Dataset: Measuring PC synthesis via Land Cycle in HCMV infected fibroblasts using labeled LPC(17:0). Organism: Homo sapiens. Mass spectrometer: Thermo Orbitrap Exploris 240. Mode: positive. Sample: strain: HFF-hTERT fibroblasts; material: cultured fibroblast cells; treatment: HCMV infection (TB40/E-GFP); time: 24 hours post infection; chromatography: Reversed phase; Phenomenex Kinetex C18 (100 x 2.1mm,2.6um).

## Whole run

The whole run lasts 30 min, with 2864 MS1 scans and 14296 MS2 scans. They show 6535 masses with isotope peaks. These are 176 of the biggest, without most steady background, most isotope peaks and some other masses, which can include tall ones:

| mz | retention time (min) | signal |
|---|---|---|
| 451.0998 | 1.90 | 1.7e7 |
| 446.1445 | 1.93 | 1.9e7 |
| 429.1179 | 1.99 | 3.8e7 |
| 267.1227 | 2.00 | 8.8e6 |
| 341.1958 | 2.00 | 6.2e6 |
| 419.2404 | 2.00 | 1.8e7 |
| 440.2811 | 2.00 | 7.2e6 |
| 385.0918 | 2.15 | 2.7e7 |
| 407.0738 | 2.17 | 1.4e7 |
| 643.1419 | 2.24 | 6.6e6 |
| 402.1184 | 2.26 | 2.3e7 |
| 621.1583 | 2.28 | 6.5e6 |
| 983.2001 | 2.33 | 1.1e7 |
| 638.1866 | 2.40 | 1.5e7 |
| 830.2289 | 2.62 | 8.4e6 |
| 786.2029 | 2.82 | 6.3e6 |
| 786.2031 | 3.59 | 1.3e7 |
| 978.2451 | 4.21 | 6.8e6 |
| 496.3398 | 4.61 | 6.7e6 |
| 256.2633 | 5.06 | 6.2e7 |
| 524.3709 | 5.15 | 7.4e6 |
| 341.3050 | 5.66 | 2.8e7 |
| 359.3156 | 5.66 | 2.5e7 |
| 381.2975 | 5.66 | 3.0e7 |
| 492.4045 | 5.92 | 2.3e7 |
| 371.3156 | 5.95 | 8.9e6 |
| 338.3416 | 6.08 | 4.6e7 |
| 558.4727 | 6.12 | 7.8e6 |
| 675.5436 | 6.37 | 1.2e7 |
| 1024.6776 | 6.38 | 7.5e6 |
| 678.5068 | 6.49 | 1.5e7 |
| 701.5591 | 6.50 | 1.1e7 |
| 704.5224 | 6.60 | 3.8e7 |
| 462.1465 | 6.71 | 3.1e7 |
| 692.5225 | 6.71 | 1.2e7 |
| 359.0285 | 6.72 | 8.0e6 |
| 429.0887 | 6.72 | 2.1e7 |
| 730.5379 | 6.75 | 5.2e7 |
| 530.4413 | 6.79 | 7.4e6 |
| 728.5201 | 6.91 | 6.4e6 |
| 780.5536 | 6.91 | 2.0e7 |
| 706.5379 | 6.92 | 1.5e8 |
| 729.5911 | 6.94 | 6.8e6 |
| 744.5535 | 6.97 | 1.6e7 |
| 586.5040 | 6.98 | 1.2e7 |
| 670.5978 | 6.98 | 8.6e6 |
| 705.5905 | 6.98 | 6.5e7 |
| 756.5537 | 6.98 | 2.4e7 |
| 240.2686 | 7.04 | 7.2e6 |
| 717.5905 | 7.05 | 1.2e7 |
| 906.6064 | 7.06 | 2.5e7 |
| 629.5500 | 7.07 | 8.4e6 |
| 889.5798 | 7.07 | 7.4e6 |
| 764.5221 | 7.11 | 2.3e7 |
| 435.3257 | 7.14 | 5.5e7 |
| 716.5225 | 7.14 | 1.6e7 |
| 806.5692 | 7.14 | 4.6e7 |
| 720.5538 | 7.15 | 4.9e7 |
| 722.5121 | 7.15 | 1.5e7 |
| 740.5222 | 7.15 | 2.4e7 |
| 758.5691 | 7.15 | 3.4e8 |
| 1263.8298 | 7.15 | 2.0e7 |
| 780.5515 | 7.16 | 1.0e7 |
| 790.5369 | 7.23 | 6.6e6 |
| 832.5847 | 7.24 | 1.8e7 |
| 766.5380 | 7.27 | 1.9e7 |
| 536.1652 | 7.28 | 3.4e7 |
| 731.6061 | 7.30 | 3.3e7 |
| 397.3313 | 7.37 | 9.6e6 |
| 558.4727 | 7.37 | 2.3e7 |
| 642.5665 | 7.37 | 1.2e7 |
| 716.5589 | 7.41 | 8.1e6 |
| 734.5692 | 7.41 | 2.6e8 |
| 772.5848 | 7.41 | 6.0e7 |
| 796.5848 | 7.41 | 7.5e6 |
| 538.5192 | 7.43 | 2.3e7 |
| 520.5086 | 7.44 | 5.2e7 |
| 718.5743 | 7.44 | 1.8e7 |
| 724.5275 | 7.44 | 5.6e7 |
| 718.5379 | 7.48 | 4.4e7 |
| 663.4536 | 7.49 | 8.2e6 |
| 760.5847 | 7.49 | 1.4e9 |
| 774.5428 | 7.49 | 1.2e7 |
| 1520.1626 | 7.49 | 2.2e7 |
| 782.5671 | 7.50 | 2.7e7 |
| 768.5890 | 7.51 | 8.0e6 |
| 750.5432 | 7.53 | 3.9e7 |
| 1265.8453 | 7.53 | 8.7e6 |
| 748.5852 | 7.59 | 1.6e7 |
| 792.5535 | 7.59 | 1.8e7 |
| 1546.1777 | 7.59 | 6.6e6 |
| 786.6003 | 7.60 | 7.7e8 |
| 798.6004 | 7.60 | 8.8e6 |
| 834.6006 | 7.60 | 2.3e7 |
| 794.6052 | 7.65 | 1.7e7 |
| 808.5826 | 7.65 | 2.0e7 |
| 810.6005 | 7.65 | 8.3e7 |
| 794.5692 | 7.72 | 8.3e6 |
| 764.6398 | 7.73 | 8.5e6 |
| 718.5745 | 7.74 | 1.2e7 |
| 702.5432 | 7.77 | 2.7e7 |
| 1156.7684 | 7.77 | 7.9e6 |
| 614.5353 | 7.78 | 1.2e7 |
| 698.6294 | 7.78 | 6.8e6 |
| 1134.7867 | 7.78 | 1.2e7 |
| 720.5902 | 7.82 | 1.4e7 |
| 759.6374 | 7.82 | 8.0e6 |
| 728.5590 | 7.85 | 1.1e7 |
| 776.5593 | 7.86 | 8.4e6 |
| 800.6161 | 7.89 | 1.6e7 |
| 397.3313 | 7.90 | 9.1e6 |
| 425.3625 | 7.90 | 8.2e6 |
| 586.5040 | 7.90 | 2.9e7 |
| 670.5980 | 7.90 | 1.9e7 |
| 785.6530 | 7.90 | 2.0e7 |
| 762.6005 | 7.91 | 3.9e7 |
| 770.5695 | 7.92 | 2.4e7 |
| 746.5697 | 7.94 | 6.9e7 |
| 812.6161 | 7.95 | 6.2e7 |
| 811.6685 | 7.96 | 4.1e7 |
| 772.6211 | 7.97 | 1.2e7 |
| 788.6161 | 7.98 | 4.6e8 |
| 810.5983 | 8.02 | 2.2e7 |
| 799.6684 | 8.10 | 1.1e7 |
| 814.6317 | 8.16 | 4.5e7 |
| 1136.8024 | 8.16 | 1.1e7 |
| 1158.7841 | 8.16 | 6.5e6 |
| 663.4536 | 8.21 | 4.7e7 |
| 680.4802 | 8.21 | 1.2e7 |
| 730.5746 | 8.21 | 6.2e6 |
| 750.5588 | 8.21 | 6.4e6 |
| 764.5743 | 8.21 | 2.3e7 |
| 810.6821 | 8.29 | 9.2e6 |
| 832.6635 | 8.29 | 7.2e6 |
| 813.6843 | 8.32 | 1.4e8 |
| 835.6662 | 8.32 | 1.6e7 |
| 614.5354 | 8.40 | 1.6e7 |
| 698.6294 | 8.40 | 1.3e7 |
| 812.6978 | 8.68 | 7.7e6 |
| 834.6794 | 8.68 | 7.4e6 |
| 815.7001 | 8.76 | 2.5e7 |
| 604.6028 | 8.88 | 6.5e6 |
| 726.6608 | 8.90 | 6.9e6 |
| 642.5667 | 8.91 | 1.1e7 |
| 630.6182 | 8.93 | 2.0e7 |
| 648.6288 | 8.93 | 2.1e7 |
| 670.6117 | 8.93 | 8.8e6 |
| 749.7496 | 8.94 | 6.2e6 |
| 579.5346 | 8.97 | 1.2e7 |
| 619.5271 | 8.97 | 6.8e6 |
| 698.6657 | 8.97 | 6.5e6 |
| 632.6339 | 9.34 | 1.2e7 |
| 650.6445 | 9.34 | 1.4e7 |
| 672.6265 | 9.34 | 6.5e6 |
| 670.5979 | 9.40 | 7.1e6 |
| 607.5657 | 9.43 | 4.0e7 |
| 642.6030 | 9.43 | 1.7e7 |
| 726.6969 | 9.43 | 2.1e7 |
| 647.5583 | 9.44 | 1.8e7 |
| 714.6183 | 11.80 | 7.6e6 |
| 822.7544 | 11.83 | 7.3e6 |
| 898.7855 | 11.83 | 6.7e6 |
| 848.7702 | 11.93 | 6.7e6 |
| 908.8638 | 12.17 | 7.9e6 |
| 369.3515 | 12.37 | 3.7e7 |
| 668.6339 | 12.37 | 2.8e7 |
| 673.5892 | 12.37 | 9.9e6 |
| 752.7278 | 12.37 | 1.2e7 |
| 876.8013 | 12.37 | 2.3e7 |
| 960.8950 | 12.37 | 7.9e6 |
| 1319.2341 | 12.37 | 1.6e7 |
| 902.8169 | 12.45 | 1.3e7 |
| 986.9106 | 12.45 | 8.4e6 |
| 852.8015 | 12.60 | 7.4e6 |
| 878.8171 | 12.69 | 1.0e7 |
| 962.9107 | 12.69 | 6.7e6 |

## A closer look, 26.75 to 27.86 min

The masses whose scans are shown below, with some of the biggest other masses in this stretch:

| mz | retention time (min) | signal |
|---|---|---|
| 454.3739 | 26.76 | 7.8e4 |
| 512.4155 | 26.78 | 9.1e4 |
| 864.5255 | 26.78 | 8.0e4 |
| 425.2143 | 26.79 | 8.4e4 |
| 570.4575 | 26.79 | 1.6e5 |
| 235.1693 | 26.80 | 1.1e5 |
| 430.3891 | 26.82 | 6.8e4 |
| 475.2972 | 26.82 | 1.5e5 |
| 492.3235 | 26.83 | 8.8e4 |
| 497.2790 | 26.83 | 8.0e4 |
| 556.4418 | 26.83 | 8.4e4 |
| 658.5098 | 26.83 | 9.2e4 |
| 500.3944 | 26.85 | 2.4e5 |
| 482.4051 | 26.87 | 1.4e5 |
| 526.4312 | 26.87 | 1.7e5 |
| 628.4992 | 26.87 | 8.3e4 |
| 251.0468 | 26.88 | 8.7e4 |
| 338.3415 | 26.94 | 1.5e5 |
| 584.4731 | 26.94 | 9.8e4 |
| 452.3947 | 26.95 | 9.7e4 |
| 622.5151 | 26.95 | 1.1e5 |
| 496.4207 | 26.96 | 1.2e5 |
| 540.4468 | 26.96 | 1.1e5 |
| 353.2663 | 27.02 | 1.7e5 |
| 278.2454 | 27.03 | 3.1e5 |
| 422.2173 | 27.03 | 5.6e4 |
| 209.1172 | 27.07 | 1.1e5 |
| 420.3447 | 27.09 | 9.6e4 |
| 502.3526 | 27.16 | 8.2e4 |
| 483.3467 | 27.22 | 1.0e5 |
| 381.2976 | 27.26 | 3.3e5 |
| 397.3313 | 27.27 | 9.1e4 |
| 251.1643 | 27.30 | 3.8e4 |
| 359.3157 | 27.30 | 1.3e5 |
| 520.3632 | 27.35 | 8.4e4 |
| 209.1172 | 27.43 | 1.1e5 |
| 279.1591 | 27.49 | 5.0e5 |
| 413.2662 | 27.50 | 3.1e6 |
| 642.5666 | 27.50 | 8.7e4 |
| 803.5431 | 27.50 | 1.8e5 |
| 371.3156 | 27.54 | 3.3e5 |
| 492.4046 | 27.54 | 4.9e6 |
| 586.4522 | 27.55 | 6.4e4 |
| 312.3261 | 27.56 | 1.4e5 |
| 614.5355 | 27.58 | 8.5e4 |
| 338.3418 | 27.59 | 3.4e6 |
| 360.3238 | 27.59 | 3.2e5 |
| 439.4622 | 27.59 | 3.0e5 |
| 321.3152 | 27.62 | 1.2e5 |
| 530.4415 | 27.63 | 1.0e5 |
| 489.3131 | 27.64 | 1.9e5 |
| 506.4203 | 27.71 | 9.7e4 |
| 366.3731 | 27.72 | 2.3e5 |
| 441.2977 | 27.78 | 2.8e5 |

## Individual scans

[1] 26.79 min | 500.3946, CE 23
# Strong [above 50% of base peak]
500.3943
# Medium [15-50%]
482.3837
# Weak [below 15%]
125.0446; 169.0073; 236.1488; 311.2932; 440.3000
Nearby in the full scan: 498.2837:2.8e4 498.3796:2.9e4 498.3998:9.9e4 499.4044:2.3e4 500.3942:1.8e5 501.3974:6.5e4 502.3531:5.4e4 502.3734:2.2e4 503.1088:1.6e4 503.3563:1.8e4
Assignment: Ion formula C28H54NO6+; adduct and structure open. Confidence 0.91.
Assigned peaks:
125.0446 C3H9O5+
236.1488 C10H22NO5+
482.3837 C28H52NO5+ (H2O lost)
500.3943 precursor

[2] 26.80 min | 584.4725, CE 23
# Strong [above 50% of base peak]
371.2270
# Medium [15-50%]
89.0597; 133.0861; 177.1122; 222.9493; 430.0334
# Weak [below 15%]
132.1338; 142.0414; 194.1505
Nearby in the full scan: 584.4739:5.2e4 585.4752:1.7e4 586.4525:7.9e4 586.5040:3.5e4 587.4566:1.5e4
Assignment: Ion C30H66NO9+, likely [M+NH4]+ of C30H62O9; structure open. Confidence 0.80.
Chance of each structure for C30H62O9 [M+NH4]+:
CCCCCCCCCCCCCCOCCOCCOCCOCCOCCOCCOCCOCCO 0.45
CCCCCCCCCCCCC(C)OCCOCCOCCOCCOCCOCCOCCOCCO (in silico) 0.03
none of these 0.52
Assigned peaks:
89.0597 C4H9O2+
133.0861 C6H13O3+
142.0414 C10H6O+•
177.1122 C8H17O4+
371.2270 C16H35O9+

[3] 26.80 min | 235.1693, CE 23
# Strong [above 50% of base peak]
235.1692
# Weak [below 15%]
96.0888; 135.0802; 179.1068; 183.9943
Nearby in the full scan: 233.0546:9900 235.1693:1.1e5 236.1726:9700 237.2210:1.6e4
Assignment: Ion formula C15H23O2+; adduct and structure open. Confidence 0.94.
Chance of each structure for C15H22O2 [M+H]+:
6-methoxy-2,2,4,4,7-pentamethyl-3H-chromene, COc1cc2c(cc1C)OC(C)(C)CC2(C)C 0.14
none of these 0.86
Assigned peaks:
135.0802 C9H11O+
179.1068 C11H15O2+ (C4H8 lost)
235.1692 precursor

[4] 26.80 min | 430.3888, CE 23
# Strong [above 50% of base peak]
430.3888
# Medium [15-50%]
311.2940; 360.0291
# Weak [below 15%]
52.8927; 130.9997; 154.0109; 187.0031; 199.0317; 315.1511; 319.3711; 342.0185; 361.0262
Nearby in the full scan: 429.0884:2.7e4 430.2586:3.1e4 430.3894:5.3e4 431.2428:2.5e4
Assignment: Ion formula probably C25H52NO4+.

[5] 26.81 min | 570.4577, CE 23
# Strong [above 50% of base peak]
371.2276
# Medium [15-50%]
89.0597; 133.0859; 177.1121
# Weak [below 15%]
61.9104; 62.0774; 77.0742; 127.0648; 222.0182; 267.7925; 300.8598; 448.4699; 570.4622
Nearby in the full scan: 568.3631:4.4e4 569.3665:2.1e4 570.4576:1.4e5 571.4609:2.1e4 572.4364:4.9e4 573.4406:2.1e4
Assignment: Ion C29H64NO9+, likely [M+NH4]+ of C29H60O9; structure open. Confidence 0.91.
Chance of each structure for C29H60O9 [M+NH4]+:
CCCCCCCCCCCC(C)OCCOCCOCCOCCOCCOCCOCCOCCO 0.23
CCCCCCCCCCCCCOCCOCCOCCOCCOCCOCCOCCOCCO 0.06
CCCCCCC(CCCCCC)OCCOCCOCCOCCOCCOCCOCCOCCO (in silico) 0.03
none of these 0.68
Assigned peaks:
89.0597 C4H9O2+
133.0859 C6H13O3+
177.1121 C8H17O4+
371.2276 C16H35O9+
570.4622 precursor

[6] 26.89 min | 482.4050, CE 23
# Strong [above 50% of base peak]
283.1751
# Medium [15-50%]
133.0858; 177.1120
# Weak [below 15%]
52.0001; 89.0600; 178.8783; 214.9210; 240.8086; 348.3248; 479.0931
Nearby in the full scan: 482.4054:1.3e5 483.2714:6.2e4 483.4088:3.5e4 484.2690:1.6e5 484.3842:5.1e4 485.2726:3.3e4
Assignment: Ion C25H56NO7+, likely [M+NH4]+ of C25H52O7; structure open. Confidence 0.93.
Chance of each structure for C25H52O7 [M+NH4]+:
CCCCCCCCCCCCCOCCOCCOCCOCCOCCOCCO 0.50
none of these 0.50
Assigned peaks:
283.1751 C12H27O7+

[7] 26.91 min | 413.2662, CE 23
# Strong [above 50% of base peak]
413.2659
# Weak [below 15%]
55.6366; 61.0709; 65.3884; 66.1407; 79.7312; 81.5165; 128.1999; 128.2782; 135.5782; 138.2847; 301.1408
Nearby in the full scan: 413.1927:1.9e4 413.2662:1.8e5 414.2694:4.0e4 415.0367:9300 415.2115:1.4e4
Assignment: Ion formula C24H38NaO4+; adduct and structure open. A better scan would help confirm this.

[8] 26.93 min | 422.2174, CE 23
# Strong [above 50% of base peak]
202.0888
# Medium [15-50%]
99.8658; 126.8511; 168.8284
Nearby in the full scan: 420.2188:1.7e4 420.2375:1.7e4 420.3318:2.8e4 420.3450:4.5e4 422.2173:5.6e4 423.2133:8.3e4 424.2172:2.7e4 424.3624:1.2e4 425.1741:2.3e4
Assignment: Ion formula probably C22H32NO7+. This ion alone may not settle the call. Much of the strong signal is not assigned to this ion.

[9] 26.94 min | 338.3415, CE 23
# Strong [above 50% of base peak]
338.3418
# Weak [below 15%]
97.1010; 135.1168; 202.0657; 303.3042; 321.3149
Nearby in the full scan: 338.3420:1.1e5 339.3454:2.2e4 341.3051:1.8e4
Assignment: Ion formula C22H44NO+; adduct and structure open. Confidence 1.00.
Assigned peaks:
97.1010 C7H13+
135.1168 C10H15+
303.3042 C22H39+ (H2O + NH3 lost)
321.3149 C22H41O+ (NH3 lost)
338.3418 precursor

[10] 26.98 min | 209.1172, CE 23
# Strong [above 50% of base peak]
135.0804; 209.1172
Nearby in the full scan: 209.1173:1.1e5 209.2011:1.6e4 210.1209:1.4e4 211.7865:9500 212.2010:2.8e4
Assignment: Ion formula C12H17O3+; adduct and structure open. Confidence 0.97.
Assigned peaks:
135.0804 C9H11O+ (C3H6O2 lost)
209.1172 precursor

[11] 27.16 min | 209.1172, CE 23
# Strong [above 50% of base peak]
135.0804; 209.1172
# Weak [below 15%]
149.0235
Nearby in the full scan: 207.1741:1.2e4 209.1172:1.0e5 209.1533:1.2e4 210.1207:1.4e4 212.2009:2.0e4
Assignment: Ion formula C12H17O3+; adduct and structure open. Confidence 0.98.
Assigned peaks:
135.0804 C9H11O+ (C3H6O2 lost)
209.1172 precursor

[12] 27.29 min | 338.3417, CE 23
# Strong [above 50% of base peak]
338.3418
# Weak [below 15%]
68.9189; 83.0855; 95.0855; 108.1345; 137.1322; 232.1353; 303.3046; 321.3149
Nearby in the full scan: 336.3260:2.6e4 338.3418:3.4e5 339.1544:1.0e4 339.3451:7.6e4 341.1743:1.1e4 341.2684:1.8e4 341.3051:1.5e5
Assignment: Ion formula C22H44NO+; adduct and structure open. Confidence 1.00.
Assigned peaks:
83.0855 C6H11+
95.0855 C7H11+
137.1322 C10H17+
303.3046 C22H39+ (H2O + NH3 lost)
321.3149 C22H41O+ (NH3 lost)
338.3418 precursor

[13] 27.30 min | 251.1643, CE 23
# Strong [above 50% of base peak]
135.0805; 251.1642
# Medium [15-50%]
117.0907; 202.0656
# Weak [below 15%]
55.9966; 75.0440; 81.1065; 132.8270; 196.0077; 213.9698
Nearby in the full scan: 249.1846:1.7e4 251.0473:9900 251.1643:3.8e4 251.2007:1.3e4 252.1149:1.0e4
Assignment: Ion formula C15H23O3+; adduct and structure open. A better scan would help confirm this. Confidence 0.97.
Assigned peaks:
75.0440 C3H7O2+
117.0907 C6H13O2+
135.0805 C9H11O+
251.1642 precursor

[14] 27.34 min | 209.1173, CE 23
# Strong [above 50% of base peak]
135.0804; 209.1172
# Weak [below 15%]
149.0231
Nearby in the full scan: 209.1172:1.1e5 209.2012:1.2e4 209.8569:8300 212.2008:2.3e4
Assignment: Ion formula C12H17O3+; adduct and structure open. Confidence 0.97.
Assigned peaks:
135.0804 C9H11O+ (C3H6O2 lost)
209.1172 precursor

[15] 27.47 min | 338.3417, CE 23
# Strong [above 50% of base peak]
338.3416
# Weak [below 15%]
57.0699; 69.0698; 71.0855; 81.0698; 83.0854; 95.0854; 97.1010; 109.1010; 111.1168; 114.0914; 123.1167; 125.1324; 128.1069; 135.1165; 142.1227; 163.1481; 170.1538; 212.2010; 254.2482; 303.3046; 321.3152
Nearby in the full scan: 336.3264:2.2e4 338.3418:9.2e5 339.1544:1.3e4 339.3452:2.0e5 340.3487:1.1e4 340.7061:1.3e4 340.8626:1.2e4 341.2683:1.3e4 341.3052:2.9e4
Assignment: Ion C22H44NO+, likely [M+H]+ of C22H43NO; structure open. Confidence 1.00.
Assigned peaks:
57.0699 C4H9+
69.0698 C5H9+
71.0855 C5H11+
81.0698 C6H9+
83.0854 C6H11+
95.0854 C7H11+
97.1010 C7H13+
109.1010 C8H13+
111.1168 C8H15+
114.0914 C6H12NO+
123.1167 C9H15+
125.1324 C9H17+
128.1069 C7H14NO+
135.1165 C10H15+
142.1227 C8H16NO+
163.1481 C12H19+
170.1538 C10H20NO+
212.2010 C13H26NO+
254.2482 C16H32NO+ (C6H12 lost)
303.3046 C22H39+ (H2O + NH3 lost)
321.3152 C22H41O+ (NH3 lost)
338.3416 precursor

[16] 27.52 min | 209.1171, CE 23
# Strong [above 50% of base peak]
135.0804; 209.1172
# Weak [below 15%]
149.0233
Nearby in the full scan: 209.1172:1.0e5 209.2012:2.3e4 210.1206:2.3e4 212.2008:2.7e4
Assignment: Ion formula C12H17O3+; adduct and structure open. Confidence 0.99.
Assigned peaks:
135.0804 C9H11O+ (C3H6O2 lost)
209.1172 precursor

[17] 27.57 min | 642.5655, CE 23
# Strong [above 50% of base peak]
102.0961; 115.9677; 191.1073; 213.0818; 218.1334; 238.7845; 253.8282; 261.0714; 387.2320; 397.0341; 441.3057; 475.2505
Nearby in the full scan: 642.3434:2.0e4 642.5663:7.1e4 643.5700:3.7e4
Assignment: Ion formula probably C38H76NO6+. A better scan would help confirm this. Much of the strong signal is not assigned to this ion.

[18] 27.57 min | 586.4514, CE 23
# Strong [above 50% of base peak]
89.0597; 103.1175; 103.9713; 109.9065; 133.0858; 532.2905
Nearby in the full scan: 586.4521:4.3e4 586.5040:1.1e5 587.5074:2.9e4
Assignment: Ion formula probably C29H64NO10+. A better scan would help confirm this. Much of the strong signal is not assigned to this ion. The spectrum may be mixed.

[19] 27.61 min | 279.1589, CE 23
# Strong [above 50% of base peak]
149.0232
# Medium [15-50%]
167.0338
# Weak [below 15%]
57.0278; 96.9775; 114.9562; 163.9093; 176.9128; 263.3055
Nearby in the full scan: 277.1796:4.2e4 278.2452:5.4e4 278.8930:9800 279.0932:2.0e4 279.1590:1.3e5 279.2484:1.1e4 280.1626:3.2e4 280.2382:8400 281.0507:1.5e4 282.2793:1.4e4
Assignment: Ion C16H23O4+, likely [M+H]+ of C16H22O4; structure open. Confidence 0.96.
Chance of each structure for C16H22O4 [M+H]+:
Octyl hydrogen phthalate, CCCCCCCCOC(=O)c1ccccc1C(=O)O 0.21
Diisobutyl phthalate, CC(C)COC(=O)c1ccccc1C(=O)OCC(C)C 0.05
Dibutyl phthalate, CCCCOC(=O)c1ccccc1C(=O)OCCCC 0.05
none of these 0.69
Assigned peaks:
149.0232 C8H5O3+
167.0338 C8H7O4+

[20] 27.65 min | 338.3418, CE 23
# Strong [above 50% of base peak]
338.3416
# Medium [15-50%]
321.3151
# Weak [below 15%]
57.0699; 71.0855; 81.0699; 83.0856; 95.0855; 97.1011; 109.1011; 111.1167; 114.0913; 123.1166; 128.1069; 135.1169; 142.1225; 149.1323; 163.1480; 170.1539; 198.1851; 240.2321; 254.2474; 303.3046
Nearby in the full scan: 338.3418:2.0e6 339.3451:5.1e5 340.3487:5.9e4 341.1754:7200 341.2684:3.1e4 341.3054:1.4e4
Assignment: Ion C22H44NO+, likely [M+H]+ of C22H43NO; structure open. Confidence 1.00.
Assigned peaks:
57.0699 C4H9+
71.0855 C5H11+
81.0699 C6H9+
83.0856 C6H11+
95.0855 C7H11+
97.1011 C7H13+
109.1011 C8H13+
111.1167 C8H15+
114.0913 C6H12NO+
123.1166 C9H15+
128.1069 C7H14NO+
135.1169 C10H15+
142.1225 C8H16NO+
149.1323 C11H17+
163.1480 C12H19+
170.1539 C10H20NO+
198.1851 C12H24NO+
240.2321 C15H30NO+ (C7H14 lost)
254.2474 C16H32NO+ (C6H12 lost)
303.3046 C22H39+ (H2O + NH3 lost)
321.3151 C22H41O+ (NH3 lost)
338.3416 precursor

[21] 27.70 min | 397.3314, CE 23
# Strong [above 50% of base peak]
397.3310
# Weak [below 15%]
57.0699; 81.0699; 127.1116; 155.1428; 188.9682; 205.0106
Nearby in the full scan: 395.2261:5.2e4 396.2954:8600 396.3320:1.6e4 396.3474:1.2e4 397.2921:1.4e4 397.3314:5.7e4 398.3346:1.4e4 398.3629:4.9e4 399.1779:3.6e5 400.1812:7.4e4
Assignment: Ion formula C24H45O4+; adduct and structure open. May be an in-source fragment. Confidence 1.00.
Assigned peaks:
57.0699 C4H9+
81.0699 C6H9+
127.1116 C8H15O+
155.1428 C10H19O+
397.3310 precursor

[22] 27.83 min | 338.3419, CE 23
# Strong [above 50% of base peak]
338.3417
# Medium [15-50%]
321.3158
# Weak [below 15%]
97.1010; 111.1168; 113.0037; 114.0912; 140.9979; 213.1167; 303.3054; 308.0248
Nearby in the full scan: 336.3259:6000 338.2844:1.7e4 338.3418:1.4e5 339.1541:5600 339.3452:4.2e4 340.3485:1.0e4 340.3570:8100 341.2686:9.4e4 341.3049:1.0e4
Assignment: Ion C22H44NO+, likely [M+H]+ of C22H43NO; structure open. Confidence 0.74.
Assigned peaks:
97.1010 C7H13+
111.1168 C8H15+
114.0912 C6H12NO+
303.3054 C22H39+ (H2O + NH3 lost)
321.3158 C22H41O+ (NH3 lost)
338.3417 precursor

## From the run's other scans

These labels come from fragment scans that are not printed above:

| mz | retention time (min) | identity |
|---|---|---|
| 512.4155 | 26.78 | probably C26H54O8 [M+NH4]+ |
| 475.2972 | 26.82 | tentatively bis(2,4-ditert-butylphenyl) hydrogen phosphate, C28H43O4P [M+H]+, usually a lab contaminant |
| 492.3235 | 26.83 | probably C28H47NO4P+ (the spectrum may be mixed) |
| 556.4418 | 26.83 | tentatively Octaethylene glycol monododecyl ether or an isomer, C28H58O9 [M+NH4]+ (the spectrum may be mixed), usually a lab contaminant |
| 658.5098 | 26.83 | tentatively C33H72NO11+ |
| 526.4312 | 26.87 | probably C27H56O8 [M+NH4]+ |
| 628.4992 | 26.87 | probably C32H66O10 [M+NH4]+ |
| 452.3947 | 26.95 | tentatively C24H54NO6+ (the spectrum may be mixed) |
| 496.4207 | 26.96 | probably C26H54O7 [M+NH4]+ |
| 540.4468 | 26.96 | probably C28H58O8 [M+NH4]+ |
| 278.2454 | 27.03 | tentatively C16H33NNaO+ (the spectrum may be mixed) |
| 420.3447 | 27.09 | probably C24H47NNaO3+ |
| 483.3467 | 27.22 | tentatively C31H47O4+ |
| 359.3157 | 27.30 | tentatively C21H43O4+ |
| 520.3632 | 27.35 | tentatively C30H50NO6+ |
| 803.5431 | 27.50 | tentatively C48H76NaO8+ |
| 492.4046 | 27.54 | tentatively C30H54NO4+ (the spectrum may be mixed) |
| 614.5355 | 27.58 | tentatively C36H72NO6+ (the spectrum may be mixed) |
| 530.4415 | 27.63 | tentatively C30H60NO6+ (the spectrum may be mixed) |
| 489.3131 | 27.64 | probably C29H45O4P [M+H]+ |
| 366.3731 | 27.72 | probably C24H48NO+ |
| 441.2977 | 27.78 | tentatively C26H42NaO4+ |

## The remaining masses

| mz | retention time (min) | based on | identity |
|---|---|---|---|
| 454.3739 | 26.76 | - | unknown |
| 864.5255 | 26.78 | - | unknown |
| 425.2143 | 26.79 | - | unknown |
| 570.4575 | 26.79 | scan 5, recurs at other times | probably C29H60O9 [M+NH4]+ (perhaps background, or a peak's tail) |
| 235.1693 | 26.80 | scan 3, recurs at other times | C15H23O2+ (perhaps background, or a peak's tail) |
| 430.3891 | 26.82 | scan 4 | tentatively C25H52NO4+ |
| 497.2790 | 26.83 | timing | probably [M+Na]+ of the molecule that gives 475.2972 (C28H43O4P), usually a lab contaminant |
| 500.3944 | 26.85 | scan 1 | C28H54NO6+ |
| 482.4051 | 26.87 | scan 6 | probably C25H52O7 [M+NH4]+ |
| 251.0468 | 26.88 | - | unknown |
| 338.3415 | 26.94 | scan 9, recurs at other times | C22H44NO+ (perhaps background, or a peak's tail) |
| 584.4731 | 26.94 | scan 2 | probably C30H62O9 [M+NH4]+ |
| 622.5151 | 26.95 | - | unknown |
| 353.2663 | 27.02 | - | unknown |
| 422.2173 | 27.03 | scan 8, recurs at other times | tentatively C22H32NO7+ (the spectrum may be mixed) (perhaps background, or a peak's tail) |
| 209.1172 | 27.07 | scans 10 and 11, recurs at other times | C12H17O3+ (perhaps background, or a peak's tail) |
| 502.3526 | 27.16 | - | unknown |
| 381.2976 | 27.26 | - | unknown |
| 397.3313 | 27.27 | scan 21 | C24H45O4+ |
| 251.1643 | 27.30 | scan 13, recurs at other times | probably C15H23O3+ (perhaps background, or a peak's tail) |
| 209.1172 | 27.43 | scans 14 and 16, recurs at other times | C12H17O3+ (perhaps background, or a peak's tail) |
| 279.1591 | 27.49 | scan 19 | probably C16H22O4 [M+H]+ |
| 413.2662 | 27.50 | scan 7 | probably C24H38NaO4+ |
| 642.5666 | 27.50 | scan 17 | tentatively C38H76NO6+ (the spectrum may be mixed) |
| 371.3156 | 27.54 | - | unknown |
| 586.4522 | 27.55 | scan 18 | tentatively C29H64NO10+ (the spectrum may be mixed) |
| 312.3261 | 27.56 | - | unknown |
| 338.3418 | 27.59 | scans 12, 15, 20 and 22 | probably C22H43NO [M+H]+ |
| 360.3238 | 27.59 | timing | probably [M+Na]+ of the molecule that gives 338.3418 (C22H43NO) |
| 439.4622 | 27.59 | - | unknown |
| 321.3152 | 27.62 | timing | probably [M+H-NH3]+ of the molecule that gives 338.3418 (C22H43NO) |
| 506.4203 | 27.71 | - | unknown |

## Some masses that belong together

- At 26.82 min, 2 masses probably come from one molecule, tentatively bis(2,4-ditert-butylphenyl) hydrogen phosphate (C28H43O4P), usually a lab contaminant: 475.2972 [M+H]+ and 497.2790 [M+Na]+.
- At 27.59 min, 3 masses probably come from one molecule, C22H43NO: 338.3418 [M+H]+, 360.3238 [M+Na]+ and 321.3152 [M+H-NH3]+.